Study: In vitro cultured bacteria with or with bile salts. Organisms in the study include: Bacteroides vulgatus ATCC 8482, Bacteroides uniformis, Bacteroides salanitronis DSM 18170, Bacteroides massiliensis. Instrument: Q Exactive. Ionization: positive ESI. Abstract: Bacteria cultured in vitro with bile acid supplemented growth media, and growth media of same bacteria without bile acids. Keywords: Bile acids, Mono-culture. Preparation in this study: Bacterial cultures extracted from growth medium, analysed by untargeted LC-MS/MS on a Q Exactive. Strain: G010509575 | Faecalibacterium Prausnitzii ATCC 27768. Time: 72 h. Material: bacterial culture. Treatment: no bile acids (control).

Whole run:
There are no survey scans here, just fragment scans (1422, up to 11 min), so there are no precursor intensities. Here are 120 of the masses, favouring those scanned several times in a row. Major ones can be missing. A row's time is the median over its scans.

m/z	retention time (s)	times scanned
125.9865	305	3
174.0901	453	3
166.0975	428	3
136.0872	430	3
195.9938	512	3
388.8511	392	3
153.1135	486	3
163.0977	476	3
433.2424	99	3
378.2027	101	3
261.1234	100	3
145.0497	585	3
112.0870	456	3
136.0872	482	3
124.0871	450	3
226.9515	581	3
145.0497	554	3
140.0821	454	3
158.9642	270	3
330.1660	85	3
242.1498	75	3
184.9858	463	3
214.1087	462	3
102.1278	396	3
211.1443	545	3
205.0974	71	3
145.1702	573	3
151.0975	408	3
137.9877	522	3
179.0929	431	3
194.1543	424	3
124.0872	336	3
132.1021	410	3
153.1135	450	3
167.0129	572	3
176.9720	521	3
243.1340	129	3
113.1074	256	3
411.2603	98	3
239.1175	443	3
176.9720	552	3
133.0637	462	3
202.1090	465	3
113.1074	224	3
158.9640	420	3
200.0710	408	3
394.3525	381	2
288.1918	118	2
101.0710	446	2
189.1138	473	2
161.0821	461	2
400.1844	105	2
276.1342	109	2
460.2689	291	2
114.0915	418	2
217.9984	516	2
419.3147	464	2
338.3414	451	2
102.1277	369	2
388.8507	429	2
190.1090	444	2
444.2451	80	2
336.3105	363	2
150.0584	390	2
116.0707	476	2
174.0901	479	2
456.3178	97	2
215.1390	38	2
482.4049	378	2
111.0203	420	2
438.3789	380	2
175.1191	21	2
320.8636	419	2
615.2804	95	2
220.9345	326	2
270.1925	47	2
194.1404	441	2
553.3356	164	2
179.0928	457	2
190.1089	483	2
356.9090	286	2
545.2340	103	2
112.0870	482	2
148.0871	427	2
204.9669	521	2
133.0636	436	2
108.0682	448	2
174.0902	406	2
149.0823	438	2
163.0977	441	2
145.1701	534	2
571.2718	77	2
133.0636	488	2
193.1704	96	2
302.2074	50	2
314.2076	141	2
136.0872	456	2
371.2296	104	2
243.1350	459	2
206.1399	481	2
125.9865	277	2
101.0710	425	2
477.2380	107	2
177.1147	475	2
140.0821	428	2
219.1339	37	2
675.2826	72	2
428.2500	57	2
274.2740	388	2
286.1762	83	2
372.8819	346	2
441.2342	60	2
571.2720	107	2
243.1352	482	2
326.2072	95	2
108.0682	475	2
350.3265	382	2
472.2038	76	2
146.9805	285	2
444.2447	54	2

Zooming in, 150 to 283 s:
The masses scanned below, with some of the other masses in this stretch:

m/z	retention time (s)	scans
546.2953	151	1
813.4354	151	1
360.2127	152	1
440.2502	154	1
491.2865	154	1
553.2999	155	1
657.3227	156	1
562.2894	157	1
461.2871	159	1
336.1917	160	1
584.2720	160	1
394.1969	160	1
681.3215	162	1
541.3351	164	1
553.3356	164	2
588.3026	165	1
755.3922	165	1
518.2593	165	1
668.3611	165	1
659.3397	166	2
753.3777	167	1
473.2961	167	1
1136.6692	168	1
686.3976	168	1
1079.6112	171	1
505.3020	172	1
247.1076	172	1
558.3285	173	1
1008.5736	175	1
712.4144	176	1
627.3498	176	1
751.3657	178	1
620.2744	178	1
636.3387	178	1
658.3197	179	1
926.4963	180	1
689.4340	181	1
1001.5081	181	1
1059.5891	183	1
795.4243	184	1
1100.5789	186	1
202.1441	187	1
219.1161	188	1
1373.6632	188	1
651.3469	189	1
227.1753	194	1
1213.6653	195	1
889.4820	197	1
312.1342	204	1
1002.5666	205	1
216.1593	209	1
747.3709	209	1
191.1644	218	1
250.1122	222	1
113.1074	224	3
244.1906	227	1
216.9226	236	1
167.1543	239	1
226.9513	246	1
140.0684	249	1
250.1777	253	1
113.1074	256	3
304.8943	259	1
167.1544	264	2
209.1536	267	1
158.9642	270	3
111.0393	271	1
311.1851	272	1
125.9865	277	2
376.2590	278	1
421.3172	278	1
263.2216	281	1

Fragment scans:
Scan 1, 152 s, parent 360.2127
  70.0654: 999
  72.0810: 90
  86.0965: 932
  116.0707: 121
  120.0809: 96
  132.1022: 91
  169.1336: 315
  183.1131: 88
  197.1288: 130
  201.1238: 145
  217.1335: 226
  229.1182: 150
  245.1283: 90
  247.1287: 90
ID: Ion C16H30N3O6+, likely [M+H]+ of C16H29N3O6; structure open. Estimated probability 0.95.
Peaks:
70.0654 C4H8N+
72.0810 C4H10N+
86.0965 C5H12N+
116.0707 C5H10NO2+
120.0809 C8H10N+
132.1022 C6H14NO2+
169.1336 C9H17N2O+
183.1131 C9H15N2O2+
197.1288 C10H17N2O2+
201.1238 C9H17N2O3+
217.1335 C13H17N2O+
229.1182 C10H17N2O4+
245.1283 C14H17N2O2+
247.1287 C10H19N2O5+
Structure candidates for C16H29N3O6 [M+H]+, most likely first:
Ile-Asp-Ile, CCC(C)C(N)C(=O)NC(CC(=O)O)C(=O)NC(C(=O)O)C(C)CC, p=13%
Leu-Asp-Ile, CCC(C)C(NC(=O)C(CC(=O)O)NC(=O)C(N)CC(C)C)C(=O)O, p=8%
Ile-Asp-Leu, CCC(C)C(N)C(=O)NC(CC(=O)O)C(=O)NC(CC(C)C)C(=O)O, p=6%
Leu-Asp-Leu, CC(C)CC(N)C(=O)NC(CC(=O)O)C(=O)NC(CC(C)C)C(=O)O, p=6%
something else, p=67%

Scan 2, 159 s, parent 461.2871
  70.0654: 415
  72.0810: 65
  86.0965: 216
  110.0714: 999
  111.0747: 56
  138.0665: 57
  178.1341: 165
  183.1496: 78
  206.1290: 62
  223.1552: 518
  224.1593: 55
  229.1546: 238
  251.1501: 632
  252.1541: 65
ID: Ion formula probably C23H37N6O4+. This ion alone may not settle the call. Estimated probability 0.88.
Peaks:
70.0654 C4H8N+
72.0810 C4H10N+
86.0965 C5H12N+
110.0714 C5H8N3+
138.0665 C6H8N3O+
178.1341 C10H16N3+
183.1496 C10H19N2O+
206.1290 C11H16N3O+
223.1552 C11H19N4O+
229.1546 C11H21N2O3+
251.1501 C12H19N4O2+

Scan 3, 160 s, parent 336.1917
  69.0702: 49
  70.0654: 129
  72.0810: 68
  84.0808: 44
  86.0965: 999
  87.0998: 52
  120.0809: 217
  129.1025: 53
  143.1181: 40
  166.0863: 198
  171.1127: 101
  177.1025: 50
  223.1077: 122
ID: [M+H]+ of C17H25N3O4; a weak lead is Ile-Gly-Phe, CCC(C)C(N)C(=O)NCC(=O)NC(Cc1ccccc1)C(=O)O or something close to it. Estimated probability 0.61.
Peaks:
69.0702 C5H9+
70.0654 C4H8N+
72.0810 C4H10N+
84.0808 C5H10N+
86.0965 C5H12N+
120.0809 C8H10N+
129.1025 C6H13N2O+
143.1181 C7H15N2O+
166.0863 C9H12NO2+
171.1127 C8H15N2O2+
177.1025 C10H13N2O+
223.1077 C11H15N2O3+

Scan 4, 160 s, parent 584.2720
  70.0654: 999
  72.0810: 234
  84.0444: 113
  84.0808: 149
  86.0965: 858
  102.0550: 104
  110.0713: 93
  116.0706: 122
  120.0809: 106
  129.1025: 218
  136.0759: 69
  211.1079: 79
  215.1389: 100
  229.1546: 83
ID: Ion C24H43N5NaO8S+, likely [M+Na]+ of C24H43N5O8S; structure open. This ion alone may not settle the call. Estimated probability 0.88.
Peaks:
70.0654 C4H8N+
72.0810 C4H10N+
84.0444 C4H6NO+
84.0808 C5H10N+
86.0965 C5H12N+
102.0550 C4H8NO2+
110.0713 C5H8N3+
116.0706 C5H10NO2+
120.0809 C8H10N+
129.1025 C6H13N2O+
136.0759 C8H10NO+
211.1079 C10H15N2O3+
215.1389 C10H19N2O3+
229.1546 C11H21N2O3+

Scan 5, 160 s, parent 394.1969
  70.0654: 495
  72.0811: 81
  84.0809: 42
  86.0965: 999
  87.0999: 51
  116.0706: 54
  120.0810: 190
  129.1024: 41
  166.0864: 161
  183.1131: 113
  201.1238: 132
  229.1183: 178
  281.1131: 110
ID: Ion C19H28N3O6+, likely [M+H]+ of C19H27N3O6; structure open. Estimated probability 0.97.
Peaks:
70.0654 C4H8N+
72.0811 C4H10N+
84.0809 C5H10N+
86.0965 C5H12N+
116.0706 C5H10NO2+
120.0810 C8H10N+
129.1024 C6H13N2O+
166.0864 C9H12NO2+
183.1131 C9H15N2O2+
201.1238 C9H17N2O3+
229.1183 C10H17N2O4+
281.1131 C13H17N2O5+

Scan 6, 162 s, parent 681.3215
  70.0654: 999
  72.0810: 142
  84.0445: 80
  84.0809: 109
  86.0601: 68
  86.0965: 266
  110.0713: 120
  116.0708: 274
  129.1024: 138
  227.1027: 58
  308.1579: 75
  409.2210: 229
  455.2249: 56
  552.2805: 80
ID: [M+Na]+ of C32H46N6O9; a weak lead is CC(NC(=O)C(N)C(C)C)C(=O)N1CCCC1C(=O)NC(Cc1ccccc1)C(=O)N1CCCC1C(=O)NC(CCC(=O)O)C(=O)O or something close to it. Estimated probability 0.69. Class: Carboxylic acids and derivatives. This ion alone may not settle the call.
Peaks:
70.0654 C4H8N+
72.0810 C4H10N+
84.0445 C4H6NO+
84.0809 C5H10N+
86.0601 C4H8NO+
86.0965 C5H12N+
110.0713 C5H8N3+
116.0708 C5H10NO2+
129.1024 C6H13N2O+
308.1579 C13H23N3NaO4+
552.2805 C27H39N5NaO6+

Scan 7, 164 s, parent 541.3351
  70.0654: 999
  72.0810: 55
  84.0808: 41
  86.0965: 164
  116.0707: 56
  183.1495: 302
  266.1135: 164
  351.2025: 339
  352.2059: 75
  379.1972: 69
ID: Ion formula probably C25H45N6O7+. This ion alone may not settle the call. Estimated probability 0.51.
Peaks:
70.0654 C4H8N+
72.0810 C4H10N+
84.0808 C5H10N+
86.0965 C5H12N+
116.0707 C5H10NO2+
183.1495 C10H19N2O+
266.1135 C12H16N3O4+
351.2025 C17H27N4O4+
379.1972 C18H27N4O5+

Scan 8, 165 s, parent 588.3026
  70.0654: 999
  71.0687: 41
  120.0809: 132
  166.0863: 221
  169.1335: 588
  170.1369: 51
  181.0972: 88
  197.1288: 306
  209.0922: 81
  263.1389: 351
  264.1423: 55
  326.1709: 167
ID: [M+H]+ of C29H41N5O8; a weak lead is CC(C)C(NC(=O)C1CCCN1)C(=O)NC(CCC(=O)O)C(=O)N1CCCC1C(=O)NC(Cc1ccccc1)C(=O)O or something close to it. Estimated probability 0.52.
Peaks:
70.0654 C4H8N+
120.0809 C8H10N+
166.0863 C9H12NO2+
169.1335 C9H17N2O+
181.0972 C9H13N2O2+
197.1288 C10H17N2O2+
209.0922 C10H13N2O3+
263.1389 C14H19N2O3+
326.1709 C15H24N3O5+
Structure candidates for C29H41N5O8 [M+H]+, most likely first:
CC(C)C(NC(=O)C1CCCN1)C(=O)NC(CCC(=O)O)C(=O)N1CCCC1C(=O)NC(Cc1ccccc1)C(=O)O, p=39%
CC(C)C(N)C(=O)N1CCCC1C(=O)NC(CCC(=O)O)C(=O)N1CCCC1C(=O)NC(Cc1ccccc1)C(=O)O (in silico), p=6%
something else, p=55%

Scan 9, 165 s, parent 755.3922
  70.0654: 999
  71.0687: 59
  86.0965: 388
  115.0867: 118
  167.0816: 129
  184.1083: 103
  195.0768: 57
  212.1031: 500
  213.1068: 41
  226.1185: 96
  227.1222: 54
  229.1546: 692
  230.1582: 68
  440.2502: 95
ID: Ion C33H55N8O12+, likely [M+H]+ of C33H54N8O12; structure open. Estimated probability 0.86.
Peaks:
70.0654 C4H8N+
86.0965 C5H12N+
115.0867 C5H11N2O+
167.0816 C8H11N2O2+
184.1083 C8H14N3O2+
195.0768 C9H11N2O3+
212.1031 C9H14N3O3+
226.1185 C10H16N3O3+
229.1546 C11H21N2O3+

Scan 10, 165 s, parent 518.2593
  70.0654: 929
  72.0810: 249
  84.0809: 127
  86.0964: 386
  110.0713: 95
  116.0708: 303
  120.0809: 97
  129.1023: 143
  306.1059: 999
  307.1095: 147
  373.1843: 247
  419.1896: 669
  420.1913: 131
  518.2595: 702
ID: Ion C23H37N5NaO7+, likely [M+Na]+ of C23H37N5O7; structure open. Estimated probability 0.71.
Peaks:
70.0654 C4H8N+
72.0810 C4H10N+
84.0809 C5H10N+
86.0964 C5H12N+
110.0713 C5H8N3+
116.0708 C5H10NO2+
120.0809 C8H10N+
129.1023 C6H13N2O+
306.1059 C12H17N3NaO5+
373.1843 C17H26N4NaO4+
419.1896 C18H28N4NaO6+ loss of C5H9NO
518.2595 C23H37N5NaO7+ precursor

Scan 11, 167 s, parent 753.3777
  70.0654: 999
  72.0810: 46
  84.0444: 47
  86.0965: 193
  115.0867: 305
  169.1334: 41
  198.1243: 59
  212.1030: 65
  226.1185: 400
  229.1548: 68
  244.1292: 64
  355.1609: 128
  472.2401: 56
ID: Ion C33H53N8O12+, likely [M+H]+ of C33H52N8O12; structure open. Estimated probability 0.76.
Peaks:
70.0654 C4H8N+
72.0810 C4H10N+
84.0444 C4H6NO+
86.0965 C5H12N+
115.0867 C5H11N2O+
169.1334 C9H17N2O+
198.1243 C9H16N3O2+
212.1030 C9H14N3O3+
226.1185 C10H16N3O3+
229.1548 C11H21N2O3+
244.1292 C10H18N3O4+
Structure candidates for C33H52N8O12 [M+H]+, most likely first:
CC(C)CC(NC(=O)CNC(=O)C1CCC(=O)N1)C(=O)N1CCCC1C(=O)NC(CCC(N)=O)C(=O)NC(CCC(=O)O)C(=O)NC(C(=O)O)C(C)C (in silico), p=6%
CCC(C)C(NC(=O)CNC(=O)C1CCC(=O)N1)C(=O)N1CCCC1C(=O)NC(CCC(N)=O)C(=O)NC(CCC(=O)O)C(=O)NC(C(=O)O)C(C)C (in silico), p=4%
something else, p=90%

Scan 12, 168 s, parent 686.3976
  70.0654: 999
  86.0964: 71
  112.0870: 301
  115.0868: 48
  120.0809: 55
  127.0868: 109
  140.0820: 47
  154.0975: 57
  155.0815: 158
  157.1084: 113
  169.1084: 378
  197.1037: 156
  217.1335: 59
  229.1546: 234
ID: [M+H]+ of C33H51N9O7; a weak lead is CCC(C)C(NC(=O)C1CCCN1C(=O)C(Cc1ccccc1)NC(=O)C1CCCN1C(=O)CNC(=O)C(N)CCCNC(=N)N)C(=O)O or something close to it. Estimated probability 0.60.
Peaks:
70.0654 C4H8N+
86.0964 C5H12N+
112.0870 C5H10N3+
115.0868 C5H11N2O+
120.0809 C8H10N+
127.0868 C6H11N2O+
140.0820 C6H10N3O+
154.0975 C7H12N3O+
155.0815 C7H11N2O2+
157.1084 C6H13N4O+
169.1084 C7H13N4O+
197.1037 C8H13N4O2+
217.1335 C13H17N2O+
229.1546 C11H21N2O3+

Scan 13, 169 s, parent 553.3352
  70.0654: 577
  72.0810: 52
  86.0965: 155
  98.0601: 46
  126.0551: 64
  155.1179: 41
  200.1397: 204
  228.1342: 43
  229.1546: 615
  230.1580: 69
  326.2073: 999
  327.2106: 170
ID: [M+H]+ of C26H44N6O7; a weak lead is CCC(C)C(NC(=O)C(N)CC(N)=O)C(=O)N1CCCC1C(=O)N1CCCC1C(=O)NC(CC(C)C)C(=O)O or something close to it. Estimated probability 0.53. Class: Polypeptides.
Peaks:
70.0654 C4H8N+
72.0810 C4H10N+
86.0965 C5H12N+
98.0601 C5H8NO+
126.0551 C6H8NO2+
155.1179 C8H15N2O+
200.1397 C9H18N3O2+
228.1342 C10H18N3O3+
229.1546 C11H21N2O3+
326.2073 C16H28N3O4+

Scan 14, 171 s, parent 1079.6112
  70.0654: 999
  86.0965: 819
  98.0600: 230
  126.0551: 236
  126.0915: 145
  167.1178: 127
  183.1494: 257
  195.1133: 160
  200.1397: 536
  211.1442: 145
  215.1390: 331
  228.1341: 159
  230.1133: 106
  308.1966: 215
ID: [M+H]+ of C49H82N12O15; a weak lead is CCC(C)C(NC(=O)C(N)CC(N)=O)C(=O)N1CCCC1C(=O)N1CCCC1C(=O)NC(CC(C)C)C(=O)NC(C(=O)NC(CCC(N)=O)C(=O)NC(C(=O)N1CCCC1C(=O)NC(C(=O)O)C(C)C)C(C)O)C(C)O or something close to it. Estimated probability 0.52.
Peaks:
70.0654 C4H8N+
86.0965 C5H12N+
98.0600 C5H8NO+
126.0551 C6H8NO2+
126.0915 C7H12NO+
167.1178 C9H15N2O+
183.1494 C10H19N2O+
195.1133 C10H15N2O2+
200.1397 C9H18N3O2+
211.1442 C11H19N2O2+
215.1390 C10H19N2O3+
228.1341 C10H18N3O3+
230.1133 C9H16N3O4+
308.1966 C16H26N3O3+
Structure candidates for C49H82N12O15 [M+H]+, most likely first:
CCC(C)C(NC(=O)C(N)CC(N)=O)C(=O)N1CCCC1C(=O)N1CCCC1C(=O)NC(CC(C)C)C(=O)NC(C(=O)NC(CCC(N)=O)C(=O)NC(C(=O)N1CCCC1C(=O)NC(C(=O)O)C(C)C)C(C)O)C(C)O, p=25%
something else, p=75%

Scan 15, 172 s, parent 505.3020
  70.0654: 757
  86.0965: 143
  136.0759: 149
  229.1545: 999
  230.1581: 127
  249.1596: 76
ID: [M+H]+ of C26H40N4O6; a weak lead is CCC(C)C(NC(=O)C1CCCN1C(=O)C(NC(=O)C(N)Cc1ccc(O)cc1)C(C)CC)C(=O)O or something close to it. Estimated probability 0.53.
Peaks:
70.0654 C4H8N+
86.0965 C5H12N+
136.0759 C8H10NO+
229.1545 C11H21N2O3+
249.1596 C14H21N2O2+

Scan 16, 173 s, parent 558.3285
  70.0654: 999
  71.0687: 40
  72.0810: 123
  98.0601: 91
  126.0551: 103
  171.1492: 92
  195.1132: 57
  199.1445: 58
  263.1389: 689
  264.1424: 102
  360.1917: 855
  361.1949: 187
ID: [M+H]+ of C29H43N5O6; probably CC(C)C(N)C(=O)NC(C(=O)N1CCCC1C(=O)N1CCCC1C(=O)NC(Cc1ccccc1)C(=O)O)C(C)C or a near isomer. Estimated probability 0.79.
Peaks:
70.0654 C4H8N+
72.0810 C4H10N+
98.0601 C5H8NO+
126.0551 C6H8NO2+
171.1492 C9H19N2O+
195.1132 C10H15N2O2+
199.1445 C10H19N2O2+
263.1389 C14H19N2O3+
360.1917 C19H26N3O4+

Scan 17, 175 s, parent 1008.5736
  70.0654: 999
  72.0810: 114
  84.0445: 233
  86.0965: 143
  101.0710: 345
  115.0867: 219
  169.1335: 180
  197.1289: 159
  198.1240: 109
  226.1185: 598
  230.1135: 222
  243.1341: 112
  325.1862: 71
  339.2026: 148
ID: Ion formula probably C46H78N11O14+. Estimated probability 0.89.
Peaks:
70.0654 C4H8N+
72.0810 C4H10N+
84.0445 C4H6NO+
86.0965 C5H12N+
101.0710 C4H9N2O+
115.0867 C5H11N2O+
169.1335 C9H17N2O+
197.1289 C10H17N2O2+
198.1240 C9H16N3O2+
226.1185 C10H16N3O3+
230.1135 C9H16N3O4+
243.1341 C11H19N2O4+
325.1862 C14H29O8+

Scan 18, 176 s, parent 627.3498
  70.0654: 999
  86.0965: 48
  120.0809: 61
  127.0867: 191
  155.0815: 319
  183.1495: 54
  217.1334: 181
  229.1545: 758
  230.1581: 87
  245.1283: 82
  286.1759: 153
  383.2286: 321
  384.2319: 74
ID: [M+H]+ of C32H46N6O7; probably Isoleucine, L-prolyl-phenylalanyl-prolylglycyl-prolyl-, CCC(C)C(NC(=O)C1CCCN1C(=O)CNC(=O)C1CCCN1C(=O)C(Cc1ccccc1)NC(=O)C1CCCN1)C(=O)O or a near isomer. Estimated probability 0.74.
Peaks:
70.0654 C4H8N+
86.0965 C5H12N+
120.0809 C8H10N+
127.0867 C6H11N2O+
155.0815 C7H11N2O2+
183.1495 C10H19N2O+
217.1334 C13H17N2O+
229.1545 C11H21N2O3+
245.1283 C14H17N2O2+
286.1759 C13H24N3O4+
383.2286 C18H31N4O5+

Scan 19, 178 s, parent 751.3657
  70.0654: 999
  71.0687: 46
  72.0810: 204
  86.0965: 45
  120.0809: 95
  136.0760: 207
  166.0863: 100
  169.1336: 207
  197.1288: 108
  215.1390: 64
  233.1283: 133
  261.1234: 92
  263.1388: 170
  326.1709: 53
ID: [M+H]+ of C38H50N6O10; a weak lead is CC(C)C(NC(=O)C1CCCN1C(=O)C(N)Cc1ccc(O)cc1)C(=O)NC(CCC(=O)O)C(=O)N1CCCC1C(=O)NC(Cc1ccccc1)C(=O)O or something close to it. Estimated probability 0.62.
Peaks:
70.0654 C4H8N+
72.0810 C4H10N+
86.0965 C5H12N+
120.0809 C8H10N+
136.0760 C8H10NO+
166.0863 C9H12NO2+
169.1336 C9H17N2O+
197.1288 C10H17N2O2+
215.1390 C10H19N2O3+
233.1283 C13H17N2O2+
261.1234 C14H17N2O3+
263.1388 C14H19N2O3+
326.1709 C15H24N3O5+

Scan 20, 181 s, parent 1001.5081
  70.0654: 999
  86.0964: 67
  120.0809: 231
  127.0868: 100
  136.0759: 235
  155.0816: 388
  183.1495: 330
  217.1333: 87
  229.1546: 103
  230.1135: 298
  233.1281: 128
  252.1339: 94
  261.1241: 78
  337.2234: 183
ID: [M+H]+ of C50H68N10O12; a weak lead is CCC(C)C(NC(=O)C1CCCN1C(=O)CNC(=O)C1CCCN1C(=O)C(Cc1ccccc1)NC(=O)C1CCCN1C(=O)C(N)Cc1ccc(O)cc1)C(=O)N1CCCC1C(=O)NC(CC(N)=O)C(=O)O or something close to it. Estimated probability 0.51.
Peaks:
70.0654 C4H8N+
86.0964 C5H12N+
120.0809 C8H10N+
127.0868 C6H11N2O+
136.0759 C8H10NO+
155.0816 C7H11N2O2+
183.1495 C10H19N2O+
217.1333 C13H17N2O+
229.1546 C11H21N2O3+
230.1135 C9H16N3O4+
233.1281 C13H17N2O2+
252.1339 C12H18N3O3+
261.1241 C14H17N2O3+
Structure candidates for C50H68N10O12 [M+H]+, most likely first:
CCC(C)C(NC(=O)C1CCCN1C(=O)CNC(=O)C1CCCN1C(=O)C(Cc1ccccc1)NC(=O)C1CCCN1C(=O)C(N)Cc1ccc(O)cc1)C(=O)N1CCCC1C(=O)NC(CC(N)=O)C(=O)O, p=41%
something else, p=59%

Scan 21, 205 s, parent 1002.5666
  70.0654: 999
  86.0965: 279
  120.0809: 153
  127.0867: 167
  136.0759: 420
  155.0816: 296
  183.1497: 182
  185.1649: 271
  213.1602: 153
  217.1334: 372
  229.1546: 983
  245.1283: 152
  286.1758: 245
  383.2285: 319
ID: Ion C52H76N9O11+, likely [M+H]+ of C52H75N9O11; structure open. Estimated probability 0.77.
Peaks:
70.0654 C4H8N+
86.0965 C5H12N+
120.0809 C8H10N+
127.0867 C6H11N2O+
136.0759 C8H10NO+
155.0816 C7H11N2O2+
183.1497 C10H19N2O+
185.1649 C10H21N2O+
213.1602 C11H21N2O2+
217.1334 C13H17N2O+
229.1546 C11H21N2O3+
245.1283 C14H17N2O2+
286.1758 C13H24N3O4+

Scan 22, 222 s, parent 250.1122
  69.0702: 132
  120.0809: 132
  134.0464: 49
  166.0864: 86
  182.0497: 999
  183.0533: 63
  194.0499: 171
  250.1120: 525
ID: Tentatively N-(3-methylbut-2-enyl)-2-methylsulfanyl-7H-purin-6-amine, CSc1nc(NCC=C(C)C)c2[nH]cnc2n1 (C11H15N5S, [M+H]+). Estimated probability 0.60.
Peaks:
69.0702 C5H9+
120.0809 C8H10N+
134.0464 C5H4N5+
182.0497 C6H8N5S+ loss of C5H8
194.0499 C7H8N5S+ loss of C4H8
250.1120 C11H16N5S+ precursor
Structure candidates for C11H15N5S [M+H]+, most likely first:
N-(3-methylbut-2-enyl)-2-methylsulfanyl-7H-purin-6-amine, CSc1nc(NCC=C(C)C)c2[nH]cnc2n1, p=60%
something else, p=40%

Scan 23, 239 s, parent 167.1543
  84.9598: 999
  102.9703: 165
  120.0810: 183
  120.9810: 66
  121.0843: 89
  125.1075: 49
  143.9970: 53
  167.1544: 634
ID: Ion formula probably C10H19N2+. Possibly formed in the source. Some main peaks are unassigned, so the spectrum may be mixed.

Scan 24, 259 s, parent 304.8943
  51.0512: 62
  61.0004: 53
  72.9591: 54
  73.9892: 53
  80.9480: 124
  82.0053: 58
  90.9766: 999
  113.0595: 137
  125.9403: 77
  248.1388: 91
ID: Likely inorganic or metal-containing ion. Estimated probability 0.80.

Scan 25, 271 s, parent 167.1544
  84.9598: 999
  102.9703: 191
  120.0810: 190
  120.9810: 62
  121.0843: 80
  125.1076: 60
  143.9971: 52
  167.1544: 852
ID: Ion formula probably C10H19N2+. The call may need more than this one scan. Some main peaks are unassigned, so the spectrum may be mixed.

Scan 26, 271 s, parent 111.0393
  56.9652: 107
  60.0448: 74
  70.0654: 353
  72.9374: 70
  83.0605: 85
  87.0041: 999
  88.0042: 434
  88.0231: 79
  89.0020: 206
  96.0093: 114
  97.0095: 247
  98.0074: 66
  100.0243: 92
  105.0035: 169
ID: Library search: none. No confident formula. By mass alone: 60.0448 C2H6NO+.

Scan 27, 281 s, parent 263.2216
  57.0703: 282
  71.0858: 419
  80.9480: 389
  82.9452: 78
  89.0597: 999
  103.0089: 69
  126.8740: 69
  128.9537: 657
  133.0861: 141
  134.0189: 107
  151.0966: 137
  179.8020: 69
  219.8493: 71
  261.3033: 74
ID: Tentatively 2-[2-(2-octoxyethoxy)ethoxy]ethanol, CCCCCCCCOCCOCCOCCO (C14H30O4, [M+H]+). Estimated probability 0.69.
Peaks:
57.0703 C4H9+
71.0858 C5H11+
151.0966 C6H15O4+
Structure candidates for C14H30O4 [M+H]+, most likely first:
2-[2-(2-octoxyethoxy)ethoxy]ethanol, CCCCCCCCOCCOCCOCCO, p=69%
2-[2-[2-(2-ethylhexoxy)ethoxy]ethoxy]ethanol, CCCCC(CC)COCCOCCOCCO, p=4%
something else, p=27%

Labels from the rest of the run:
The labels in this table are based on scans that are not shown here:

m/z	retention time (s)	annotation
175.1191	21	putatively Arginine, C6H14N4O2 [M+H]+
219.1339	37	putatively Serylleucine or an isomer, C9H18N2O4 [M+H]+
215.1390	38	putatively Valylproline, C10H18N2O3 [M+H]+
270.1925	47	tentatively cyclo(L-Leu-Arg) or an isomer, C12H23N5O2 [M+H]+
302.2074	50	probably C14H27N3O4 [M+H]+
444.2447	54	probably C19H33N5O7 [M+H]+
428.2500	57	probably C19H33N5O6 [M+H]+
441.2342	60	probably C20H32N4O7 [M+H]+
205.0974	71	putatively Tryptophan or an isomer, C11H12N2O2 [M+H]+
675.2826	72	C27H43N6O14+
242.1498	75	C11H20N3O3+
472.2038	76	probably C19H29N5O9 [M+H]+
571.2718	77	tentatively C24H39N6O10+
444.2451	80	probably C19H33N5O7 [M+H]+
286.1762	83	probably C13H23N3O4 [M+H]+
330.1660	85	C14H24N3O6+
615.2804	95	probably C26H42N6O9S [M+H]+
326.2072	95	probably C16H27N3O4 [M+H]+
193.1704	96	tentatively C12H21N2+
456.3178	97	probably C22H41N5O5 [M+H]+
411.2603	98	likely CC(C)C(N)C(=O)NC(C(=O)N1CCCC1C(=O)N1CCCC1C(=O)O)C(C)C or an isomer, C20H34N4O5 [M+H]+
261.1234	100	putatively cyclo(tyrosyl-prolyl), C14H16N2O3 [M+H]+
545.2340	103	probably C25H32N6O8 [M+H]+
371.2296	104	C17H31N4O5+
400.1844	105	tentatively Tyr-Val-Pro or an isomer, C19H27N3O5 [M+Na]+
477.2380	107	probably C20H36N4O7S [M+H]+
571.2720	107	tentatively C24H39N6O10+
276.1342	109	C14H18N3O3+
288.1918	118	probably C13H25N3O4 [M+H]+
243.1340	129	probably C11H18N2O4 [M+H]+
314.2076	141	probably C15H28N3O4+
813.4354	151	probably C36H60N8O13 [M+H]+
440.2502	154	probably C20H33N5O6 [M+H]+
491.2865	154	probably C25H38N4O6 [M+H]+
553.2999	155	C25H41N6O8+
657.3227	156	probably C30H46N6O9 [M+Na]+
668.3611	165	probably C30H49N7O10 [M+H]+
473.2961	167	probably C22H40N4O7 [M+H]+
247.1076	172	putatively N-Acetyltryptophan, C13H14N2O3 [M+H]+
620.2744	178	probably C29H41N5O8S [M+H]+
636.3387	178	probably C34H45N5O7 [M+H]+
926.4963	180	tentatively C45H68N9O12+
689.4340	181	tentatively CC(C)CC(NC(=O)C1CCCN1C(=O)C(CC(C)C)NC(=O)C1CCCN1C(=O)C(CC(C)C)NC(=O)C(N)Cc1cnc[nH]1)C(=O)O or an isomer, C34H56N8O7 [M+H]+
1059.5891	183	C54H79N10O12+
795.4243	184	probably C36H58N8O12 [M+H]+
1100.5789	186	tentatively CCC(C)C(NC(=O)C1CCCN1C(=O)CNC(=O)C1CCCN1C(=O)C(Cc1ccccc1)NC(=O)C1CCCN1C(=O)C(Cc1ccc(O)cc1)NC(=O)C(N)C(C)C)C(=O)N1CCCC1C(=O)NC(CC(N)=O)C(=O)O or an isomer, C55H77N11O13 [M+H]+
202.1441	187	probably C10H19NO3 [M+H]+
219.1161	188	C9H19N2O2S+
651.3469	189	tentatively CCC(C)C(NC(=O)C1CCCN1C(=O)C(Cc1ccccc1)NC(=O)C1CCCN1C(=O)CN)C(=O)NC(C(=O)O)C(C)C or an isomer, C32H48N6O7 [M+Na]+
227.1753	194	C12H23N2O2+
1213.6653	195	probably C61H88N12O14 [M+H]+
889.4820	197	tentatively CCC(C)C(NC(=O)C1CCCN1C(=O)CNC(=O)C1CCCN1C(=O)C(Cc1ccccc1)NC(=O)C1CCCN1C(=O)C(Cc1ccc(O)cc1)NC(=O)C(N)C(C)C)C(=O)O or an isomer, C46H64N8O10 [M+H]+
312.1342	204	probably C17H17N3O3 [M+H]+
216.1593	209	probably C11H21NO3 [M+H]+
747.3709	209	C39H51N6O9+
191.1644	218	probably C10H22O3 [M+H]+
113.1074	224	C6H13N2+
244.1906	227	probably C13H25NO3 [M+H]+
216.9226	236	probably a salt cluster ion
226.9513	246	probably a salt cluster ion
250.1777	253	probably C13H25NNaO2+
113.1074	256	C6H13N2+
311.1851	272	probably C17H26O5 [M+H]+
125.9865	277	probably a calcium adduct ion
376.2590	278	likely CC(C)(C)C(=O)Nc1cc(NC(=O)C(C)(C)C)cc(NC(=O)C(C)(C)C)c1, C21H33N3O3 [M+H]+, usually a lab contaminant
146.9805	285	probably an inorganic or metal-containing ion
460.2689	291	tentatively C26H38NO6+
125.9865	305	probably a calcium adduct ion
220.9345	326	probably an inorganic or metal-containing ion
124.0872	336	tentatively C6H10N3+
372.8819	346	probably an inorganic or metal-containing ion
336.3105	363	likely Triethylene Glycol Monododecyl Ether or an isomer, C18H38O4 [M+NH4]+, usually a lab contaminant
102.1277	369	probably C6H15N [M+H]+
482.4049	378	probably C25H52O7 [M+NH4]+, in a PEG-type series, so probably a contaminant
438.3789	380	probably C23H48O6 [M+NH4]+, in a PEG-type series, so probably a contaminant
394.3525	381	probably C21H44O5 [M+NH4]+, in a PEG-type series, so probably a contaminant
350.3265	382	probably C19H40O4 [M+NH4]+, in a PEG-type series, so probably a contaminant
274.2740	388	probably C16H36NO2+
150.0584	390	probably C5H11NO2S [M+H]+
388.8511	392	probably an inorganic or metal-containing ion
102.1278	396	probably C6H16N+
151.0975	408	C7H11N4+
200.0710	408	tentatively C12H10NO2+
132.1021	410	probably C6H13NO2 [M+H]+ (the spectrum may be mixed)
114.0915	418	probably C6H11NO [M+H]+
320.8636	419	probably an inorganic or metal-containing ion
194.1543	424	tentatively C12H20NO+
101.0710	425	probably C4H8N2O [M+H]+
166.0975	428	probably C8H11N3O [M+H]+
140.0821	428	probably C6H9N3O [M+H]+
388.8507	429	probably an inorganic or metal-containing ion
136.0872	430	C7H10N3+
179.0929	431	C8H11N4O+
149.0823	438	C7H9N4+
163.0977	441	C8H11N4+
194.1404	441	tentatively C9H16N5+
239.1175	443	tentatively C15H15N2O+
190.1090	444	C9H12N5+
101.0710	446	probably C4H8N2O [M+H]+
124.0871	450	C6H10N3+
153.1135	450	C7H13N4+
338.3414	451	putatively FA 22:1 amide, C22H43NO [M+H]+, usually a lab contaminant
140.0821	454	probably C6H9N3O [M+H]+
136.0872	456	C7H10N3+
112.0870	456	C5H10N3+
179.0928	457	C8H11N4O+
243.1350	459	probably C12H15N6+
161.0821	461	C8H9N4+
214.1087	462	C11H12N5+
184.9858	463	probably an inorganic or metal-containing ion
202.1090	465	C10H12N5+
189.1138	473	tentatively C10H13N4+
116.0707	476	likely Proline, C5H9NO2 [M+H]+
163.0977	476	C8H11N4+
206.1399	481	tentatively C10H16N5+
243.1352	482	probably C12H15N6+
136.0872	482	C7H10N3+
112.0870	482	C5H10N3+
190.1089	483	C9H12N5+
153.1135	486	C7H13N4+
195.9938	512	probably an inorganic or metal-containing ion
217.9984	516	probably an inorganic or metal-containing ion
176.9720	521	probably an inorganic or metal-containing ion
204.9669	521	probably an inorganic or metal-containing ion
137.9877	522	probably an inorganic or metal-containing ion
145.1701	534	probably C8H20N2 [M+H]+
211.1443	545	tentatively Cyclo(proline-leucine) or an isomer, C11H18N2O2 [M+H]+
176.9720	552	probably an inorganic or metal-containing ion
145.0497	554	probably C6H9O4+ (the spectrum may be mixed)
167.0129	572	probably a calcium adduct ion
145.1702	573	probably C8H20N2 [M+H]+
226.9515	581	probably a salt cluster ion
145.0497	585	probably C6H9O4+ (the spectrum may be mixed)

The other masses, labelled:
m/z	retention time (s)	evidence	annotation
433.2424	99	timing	probably [M+Na]+ of the molecule that gives 411.2603 (C20H34N4O5)
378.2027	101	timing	probably [M+H]+ of the molecule that gives 400.1844 (tentatively Tyr-Val-Pro or an isomer)
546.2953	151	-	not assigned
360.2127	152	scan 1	probably C16H29N3O6 [M+H]+
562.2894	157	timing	probably [M+H]+ of the molecule that gives 584.2720 (C24H43N5O8S)
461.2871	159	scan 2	tentatively C23H37N6O4+
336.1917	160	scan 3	tentatively Ile-Gly-Phe or an isomer, C17H25N3O4 [M+H]+
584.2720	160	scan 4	probably C24H43N5O8S [M+Na]+
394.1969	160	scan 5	probably C19H27N3O6 [M+H]+
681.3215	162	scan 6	tentatively CC(NC(=O)C(N)C(C)C)C(=O)N1CCCC1C(=O)NC(Cc1ccccc1)C(=O)N1CCCC1C(=O)NC(CCC(=O)O)C(=O)O or an isomer, C32H46N6O9 [M+Na]+
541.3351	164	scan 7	tentatively C25H45N6O7+
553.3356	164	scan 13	tentatively CCC(C)C(NC(=O)C(N)CC(N)=O)C(=O)N1CCCC1C(=O)N1CCCC1C(=O)NC(CC(C)C)C(=O)O or an isomer, C26H44N6O7 [M+H]+
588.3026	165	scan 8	tentatively CC(C)C(NC(=O)C1CCCN1)C(=O)NC(CCC(=O)O)C(=O)N1CCCC1C(=O)NC(Cc1ccccc1)C(=O)O or an isomer, C29H41N5O8 [M+H]+
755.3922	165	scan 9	probably C33H54N8O12 [M+H]+
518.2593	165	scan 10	probably C23H37N5O7 [M+Na]+
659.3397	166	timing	probably [M+H]+ of the molecule that gives 681.3215 (C32H46N6O9)
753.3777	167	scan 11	probably C33H52N8O12 [M+H]+
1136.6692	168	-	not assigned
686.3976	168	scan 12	tentatively CCC(C)C(NC(=O)C1CCCN1C(=O)C(Cc1ccccc1)NC(=O)C1CCCN1C(=O)CNC(=O)C(N)CCCNC(=N)N)C(=O)O or an isomer, C33H51N9O7 [M+H]+
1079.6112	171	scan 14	tentatively CCC(C)C(NC(=O)C(N)CC(N)=O)C(=O)N1CCCC1C(=O)N1CCCC1C(=O)NC(CC(C)C)C(=O)NC(C(=O)NC(CCC(N)=O)C(=O)NC(C(=O)N1CCCC1C(=O)NC(C(=O)O)C(C)C)C(C)O)C(C)O or an isomer, C49H82N12O15 [M+H]+
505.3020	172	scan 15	tentatively CCC(C)C(NC(=O)C1CCCN1C(=O)C(NC(=O)C(N)Cc1ccc(O)cc1)C(C)CC)C(=O)O or an isomer, C26H40N4O6 [M+H]+
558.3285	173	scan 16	likely CC(C)C(N)C(=O)NC(C(=O)N1CCCC1C(=O)N1CCCC1C(=O)NC(Cc1ccccc1)C(=O)O)C(C)C or an isomer, C29H43N5O6 [M+H]+
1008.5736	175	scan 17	tentatively C46H78N11O14+
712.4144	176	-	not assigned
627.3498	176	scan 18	likely Isoleucine, L-prolyl-phenylalanyl-prolylglycyl-prolyl- or an isomer, C32H46N6O7 [M+H]+
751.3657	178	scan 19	tentatively CC(C)C(NC(=O)C1CCCN1C(=O)C(N)Cc1ccc(O)cc1)C(=O)NC(CCC(=O)O)C(=O)N1CCCC1C(=O)NC(Cc1ccccc1)C(=O)O or an isomer, C38H50N6O10 [M+H]+
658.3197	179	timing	probably [M+Na]+ of the molecule that gives 636.3387 (C34H45N5O7)
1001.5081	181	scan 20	tentatively CCC(C)C(NC(=O)C1CCCN1C(=O)CNC(=O)C1CCCN1C(=O)C(Cc1ccccc1)NC(=O)C1CCCN1C(=O)C(N)Cc1ccc(O)cc1)C(=O)N1CCCC1C(=O)NC(CC(N)=O)C(=O)O or an isomer, C50H68N10O12 [M+H]+
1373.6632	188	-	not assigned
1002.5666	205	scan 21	probably C52H75N9O11 [M+H]+
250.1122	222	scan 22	tentatively N-(3-methylbut-2-enyl)-2-methylsulfanyl-7H-purin-6-amine, C11H15N5S [M+H]+
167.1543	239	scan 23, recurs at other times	tentatively C10H19N2+ (the spectrum may be mixed) (perhaps background, or a peak's tail)
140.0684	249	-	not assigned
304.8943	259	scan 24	probably an inorganic or metal-containing ion
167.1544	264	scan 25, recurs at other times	tentatively C10H19N2+ (the spectrum may be mixed) (perhaps background, or a peak's tail)
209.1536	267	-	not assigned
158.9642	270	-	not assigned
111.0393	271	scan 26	not assigned
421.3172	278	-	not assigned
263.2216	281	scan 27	tentatively 2-[2-(2-octoxyethoxy)ethoxy]ethanol, C14H30O4 [M+H]+, usually a lab contaminant
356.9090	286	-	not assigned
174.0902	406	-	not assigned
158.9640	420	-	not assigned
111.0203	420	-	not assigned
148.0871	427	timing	probably [M+H-H2O]+ of the molecule that gives 166.0975 (C8H11N3O)
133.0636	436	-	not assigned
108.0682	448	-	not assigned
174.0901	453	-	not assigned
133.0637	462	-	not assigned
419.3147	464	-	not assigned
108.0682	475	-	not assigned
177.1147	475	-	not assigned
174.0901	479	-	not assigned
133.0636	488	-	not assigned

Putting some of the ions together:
- At 98 s, 2 masses probably come from one molecule, likely CC(C)C(N)C(=O)NC(C(=O)N1CCCC1C(=O)N1CCCC1C(=O)O)C(C)C or an isomer (C20H34N4O5): 411.2603 [M+H]+ and 433.2424 [M+Na]+.
- At 105 s, 2 masses probably come from one molecule, tentatively Tyr-Val-Pro or an isomer (C19H27N3O5): 400.1844 [M+Na]+ and 378.2027 [M+H]+.
- At 160 s, 2 masses probably come from one molecule, C24H43N5O8S: 584.2720 [M+Na]+ and 562.2894 [M+H]+.
- At 162 s, 2 masses probably come from one molecule, tentatively CC(NC(=O)C(N)C(C)C)C(=O)N1CCCC1C(=O)NC(Cc1ccccc1)C(=O)N1CCCC1C(=O)NC(CCC(=O)O)C(=O)O or an isomer (C32H46N6O9): 681.3215 [M+Na]+ and 659.3397 [M+H]+.
- At 178 s, 2 masses probably come from one molecule, C34H45N5O7: 636.3387 [M+H]+ and 658.3197 [M+Na]+.
- At 428 s, 2 masses probably come from one molecule, C8H11N3O: 166.0975 [M+H]+ and 148.0871 [M+H-H2O]+.